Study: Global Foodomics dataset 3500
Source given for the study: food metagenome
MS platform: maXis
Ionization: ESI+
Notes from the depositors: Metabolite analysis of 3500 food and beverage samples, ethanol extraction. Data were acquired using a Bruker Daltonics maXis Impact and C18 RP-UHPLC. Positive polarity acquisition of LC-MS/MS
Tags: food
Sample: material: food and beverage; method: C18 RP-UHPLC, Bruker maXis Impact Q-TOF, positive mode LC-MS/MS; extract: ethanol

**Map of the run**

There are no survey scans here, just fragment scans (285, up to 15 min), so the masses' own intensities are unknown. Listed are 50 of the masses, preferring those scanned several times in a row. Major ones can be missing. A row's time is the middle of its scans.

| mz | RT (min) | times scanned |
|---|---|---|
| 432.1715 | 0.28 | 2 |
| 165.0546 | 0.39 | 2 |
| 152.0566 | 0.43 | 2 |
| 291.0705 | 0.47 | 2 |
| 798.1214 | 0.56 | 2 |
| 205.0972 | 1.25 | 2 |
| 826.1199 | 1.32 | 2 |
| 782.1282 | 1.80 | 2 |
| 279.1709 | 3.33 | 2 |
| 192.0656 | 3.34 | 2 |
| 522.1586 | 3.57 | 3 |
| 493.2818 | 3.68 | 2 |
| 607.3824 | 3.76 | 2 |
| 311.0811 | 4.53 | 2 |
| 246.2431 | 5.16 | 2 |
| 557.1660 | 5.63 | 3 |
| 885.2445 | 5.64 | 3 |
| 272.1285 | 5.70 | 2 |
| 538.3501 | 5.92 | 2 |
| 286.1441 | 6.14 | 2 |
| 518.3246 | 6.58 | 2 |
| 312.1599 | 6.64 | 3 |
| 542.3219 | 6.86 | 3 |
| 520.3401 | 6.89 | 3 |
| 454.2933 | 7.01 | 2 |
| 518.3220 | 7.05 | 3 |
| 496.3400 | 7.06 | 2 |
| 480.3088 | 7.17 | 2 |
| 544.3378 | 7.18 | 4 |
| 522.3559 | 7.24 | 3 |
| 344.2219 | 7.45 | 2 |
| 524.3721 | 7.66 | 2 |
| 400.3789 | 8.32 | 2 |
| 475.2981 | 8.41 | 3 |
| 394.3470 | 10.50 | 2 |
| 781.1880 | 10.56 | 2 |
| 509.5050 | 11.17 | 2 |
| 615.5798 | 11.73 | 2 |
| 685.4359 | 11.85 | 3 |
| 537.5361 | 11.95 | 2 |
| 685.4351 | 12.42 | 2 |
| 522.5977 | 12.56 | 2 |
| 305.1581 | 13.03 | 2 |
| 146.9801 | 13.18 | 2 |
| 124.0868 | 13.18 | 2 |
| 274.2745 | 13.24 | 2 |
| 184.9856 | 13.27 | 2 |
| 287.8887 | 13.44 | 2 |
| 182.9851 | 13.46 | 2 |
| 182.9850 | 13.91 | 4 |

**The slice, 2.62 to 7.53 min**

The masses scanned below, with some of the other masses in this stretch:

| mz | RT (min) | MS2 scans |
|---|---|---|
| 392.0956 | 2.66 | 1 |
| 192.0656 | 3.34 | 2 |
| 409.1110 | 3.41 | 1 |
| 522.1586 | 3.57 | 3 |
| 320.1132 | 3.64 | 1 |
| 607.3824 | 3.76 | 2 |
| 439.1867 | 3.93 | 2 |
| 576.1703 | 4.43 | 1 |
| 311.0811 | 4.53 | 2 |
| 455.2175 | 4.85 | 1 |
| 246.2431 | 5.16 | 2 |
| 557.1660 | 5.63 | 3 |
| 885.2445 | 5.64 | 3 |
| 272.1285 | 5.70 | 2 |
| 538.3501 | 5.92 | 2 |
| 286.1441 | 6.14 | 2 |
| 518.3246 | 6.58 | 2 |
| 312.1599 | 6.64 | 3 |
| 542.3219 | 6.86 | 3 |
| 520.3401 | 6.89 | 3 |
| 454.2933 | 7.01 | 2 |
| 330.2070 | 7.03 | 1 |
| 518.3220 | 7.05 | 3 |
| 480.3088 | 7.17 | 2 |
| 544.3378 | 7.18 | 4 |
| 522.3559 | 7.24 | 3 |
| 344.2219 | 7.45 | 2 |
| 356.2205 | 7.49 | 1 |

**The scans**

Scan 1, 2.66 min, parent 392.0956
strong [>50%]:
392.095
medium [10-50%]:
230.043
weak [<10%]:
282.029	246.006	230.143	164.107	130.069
Losses from the precursor: C6H10O5 to 230.043. By mass alone: 164.107 C10H14NO+. No confident formula. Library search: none.

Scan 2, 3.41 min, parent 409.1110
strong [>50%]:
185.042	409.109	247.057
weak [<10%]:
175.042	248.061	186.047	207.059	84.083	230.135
Likely formula C17H22O10 ([M+Na]+, ion C17H22NaO10+).
Peaks: 185.042: C6H10NaO5+; 247.057: C11H12NaO5+; 409.109: C17H22NaO10+ precursor

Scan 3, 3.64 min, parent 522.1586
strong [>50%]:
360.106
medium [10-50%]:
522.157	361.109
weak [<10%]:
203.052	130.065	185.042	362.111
Likely formula C22H29NO12 ([M+Na]+, ion C22H29NNaO12+). Class: Indoles and derivatives.
Ranked candidates for C22H29NO12 [M+Na]+: 8% O=C(Cc1c[nH]c2ccccc12)OC1C(O)C(O)C(O)C(OC2OC(CO)C(O)C(O)C2O)C1O; 5% O=C(Cc1c[nH]c2ccccc12)OC1C(OC2(CO)OC(CO)C(O)C2O)OC(CO)C(O)C1O (in silico); 5% O=C(Cc1c[nH]c2ccccc12)OCC1OC(OC2(CO)OC(CO)C(O)C2O)C(O)C(O)C1O; 82% none of these
Peaks: 130.065: C9H8N+; 203.052: C6H12NaO6+; 360.106: C16H19NNaO7+; 522.157: C22H29NNaO12+ precursor

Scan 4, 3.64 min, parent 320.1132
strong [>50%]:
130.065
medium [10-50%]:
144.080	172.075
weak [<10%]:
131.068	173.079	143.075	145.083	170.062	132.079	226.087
The ion is C16H18NO6+.
Peaks: 130.065: C9H8N+; 144.080: C10H10N+; 172.075: C11H10NO+

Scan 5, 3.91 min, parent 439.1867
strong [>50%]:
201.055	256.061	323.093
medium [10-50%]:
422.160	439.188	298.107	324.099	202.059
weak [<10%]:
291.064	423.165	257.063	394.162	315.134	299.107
Tentative composition C24H27N2O6+.
Peaks: 201.055: C12H9O3+; 256.061: C14H10NO4+; 291.064: C18H11O4+; 298.107: C17H16NO4+; 315.134: C17H19N2O4+; 323.093: C22H13NO2+•; 422.160: C24H24NO6+; 439.188: C24H27N2O6+ precursor

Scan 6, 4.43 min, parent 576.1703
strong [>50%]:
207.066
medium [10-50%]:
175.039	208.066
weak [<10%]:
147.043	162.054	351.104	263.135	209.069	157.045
The ion is C27H30NO13+.
Peaks: 162.054: C9H8NO2+; 175.039: C10H7O3+; 207.066: C11H11O4+

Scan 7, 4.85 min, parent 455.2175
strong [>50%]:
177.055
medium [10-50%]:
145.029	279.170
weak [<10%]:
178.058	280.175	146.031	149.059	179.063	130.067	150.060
Likely formula C25H30N2O6 ([M+H]+, ion C25H31N2O6+). Class: Cinnamic acids and derivatives.
Ranked candidates for C25H30N2O6 [M+H]+: 21% COc1cc(C=CC(=O)NCCCCCNC(=O)C=Cc2ccc(O)c(OC)c2)ccc1O (in silico); 79% none of these
Peaks: 145.029: C9H5O2+; 149.059: C9H9O2+; 177.055: C10H9O3+; 279.170: C15H23N2O3+

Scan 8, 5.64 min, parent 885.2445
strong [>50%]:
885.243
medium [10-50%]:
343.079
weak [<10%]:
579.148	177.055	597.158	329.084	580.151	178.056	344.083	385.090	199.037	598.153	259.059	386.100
COc1cc(C=CC(=O)OCC2OC(COC(C)=O)(OC3OC(COC(C)=O)C(OC(C)=O)C(O)C3OC(C)=O)C(OC(=O)C=Cc3ccc(O)c(OC)c3)C2O)ccc1O or a close isomer (C40H46O21, [M+Na]+). Class: Carboxylic acids and derivatives.
Ranked candidates for C40H46O21 [M+Na]+: 18% COc1cc(C=CC(=O)OCC2OC(COC(C)=O)(OC3OC(COC(C)=O)C(OC(C)=O)C(O)C3OC(C)=O)C(OC(=O)C=Cc3ccc(O)c(OC)c3)C2O)ccc1O; 10% COc1cc(C=CC(=O)OCC2OC(COC(C)=O)(OC3OC(COC(C)=O)C(O)C(OC(C)=O)C3OC(C)=O)C(OC(=O)C=Cc3ccc(O)c(OC)c3)C2O)ccc1O; 6% COc1cc(C=CC(=O)OCC2OC(COC(C)=O)(OC3OC(COC(C)=O)C(OC(C)=O)C(OC(C)=O)C3O)C(OC(=O)C=Cc3ccc(O)c(OC)c3)C2O)ccc1O; 4% COc1cc(C=CC(=O)OCC2OC(CO)(OC3OC(COC(C)=O)C(OC(C)=O)C(O)C3OC(C)=O)C(OC(=O)C=Cc3ccc(OC(C)=O)c(OC)c3)C2O)ccc1O (in silico); 62% none of these
Peaks: 177.055: C10H9O3+; 199.037: C10H8NaO3+; 259.059: C14H11O5+; 329.084: C12H18NaO9+; 343.079: C16H16NaO7+; 885.243: C40H46NaO21+ precursor

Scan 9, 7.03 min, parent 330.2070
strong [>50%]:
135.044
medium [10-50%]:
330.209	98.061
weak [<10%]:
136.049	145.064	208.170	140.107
The ion is C20H28NO3+. Class: Benzodioxoles.
Peaks: 135.044: C8H7O2+; 330.209: C20H28NO3+ precursor

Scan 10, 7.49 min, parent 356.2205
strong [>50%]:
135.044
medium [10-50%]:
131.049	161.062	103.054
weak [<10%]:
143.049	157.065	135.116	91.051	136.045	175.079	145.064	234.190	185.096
The ion is C22H30NO3+. Class: Benzodioxoles.
Peaks: 103.054: C8H7+; 131.049: C9H7O+; 135.044: C8H7O2+; 135.116: C10H15+; 143.049: C10H7O+; 145.064: C10H9O+; 157.065: C11H9O+; 185.096: C13H13O+

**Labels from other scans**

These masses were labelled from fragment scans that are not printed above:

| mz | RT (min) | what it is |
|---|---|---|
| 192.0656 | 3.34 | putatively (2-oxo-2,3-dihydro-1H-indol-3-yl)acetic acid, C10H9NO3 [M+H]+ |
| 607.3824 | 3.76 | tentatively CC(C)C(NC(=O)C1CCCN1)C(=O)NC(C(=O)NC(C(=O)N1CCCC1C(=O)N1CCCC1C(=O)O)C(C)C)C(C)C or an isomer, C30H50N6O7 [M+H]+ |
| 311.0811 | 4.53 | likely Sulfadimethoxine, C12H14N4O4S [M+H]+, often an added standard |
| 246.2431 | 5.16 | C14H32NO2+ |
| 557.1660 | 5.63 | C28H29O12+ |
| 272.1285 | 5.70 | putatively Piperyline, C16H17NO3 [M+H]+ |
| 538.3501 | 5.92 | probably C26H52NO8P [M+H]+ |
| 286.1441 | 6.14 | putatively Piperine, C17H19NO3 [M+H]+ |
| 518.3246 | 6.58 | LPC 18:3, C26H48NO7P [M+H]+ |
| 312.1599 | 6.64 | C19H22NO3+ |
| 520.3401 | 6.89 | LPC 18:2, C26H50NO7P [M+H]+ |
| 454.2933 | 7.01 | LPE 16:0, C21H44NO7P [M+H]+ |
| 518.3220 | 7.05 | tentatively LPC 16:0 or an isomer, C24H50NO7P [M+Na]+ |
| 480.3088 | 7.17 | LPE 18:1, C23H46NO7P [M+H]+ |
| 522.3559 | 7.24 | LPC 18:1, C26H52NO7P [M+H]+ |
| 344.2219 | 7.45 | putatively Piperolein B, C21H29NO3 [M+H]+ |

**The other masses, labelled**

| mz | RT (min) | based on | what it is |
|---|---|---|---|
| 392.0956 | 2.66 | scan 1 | unknown |
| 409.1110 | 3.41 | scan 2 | probably C17H22O10 [M+Na]+ |
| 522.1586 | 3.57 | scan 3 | probably C22H29NO12 [M+Na]+ |
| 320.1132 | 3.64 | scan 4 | C16H18NO6+ |
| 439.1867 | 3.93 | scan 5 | tentatively C24H27N2O6+ |
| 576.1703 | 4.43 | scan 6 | C27H30NO13+ |
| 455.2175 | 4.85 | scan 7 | probably C25H30N2O6 [M+H]+ |
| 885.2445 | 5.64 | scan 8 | COc1cc(C=CC(=O)OCC2OC(COC(C)=O)(OC3OC(COC(C)=O)C(OC(C)=O)C(O)C3OC(C)=O)C(OC(=O)C=Cc3ccc(O)c(OC)c3)C2O)ccc1O or an isomer, C40H46O21 [M+Na]+ |
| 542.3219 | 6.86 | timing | probably [M+Na]+ of the molecule that gives 520.3401 (LPC 18:2) |
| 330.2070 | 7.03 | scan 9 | C20H28NO3+ |
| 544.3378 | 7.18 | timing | probably [M+Na]+ of the molecule that gives 522.3559 (LPC 18:1) |
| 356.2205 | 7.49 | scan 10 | C22H30NO3+ |

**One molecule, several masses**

- At 6.89 min, 2 masses probably come from one molecule, LPC 18:2 (C26H50NO7P): 520.3401 [M+H]+ and 542.3219 [M+Na]+.
- At 7.24 min, 2 masses probably come from one molecule, LPC 18:1 (C26H52NO7P): 522.3559 [M+H]+ and 544.3378 [M+Na]+.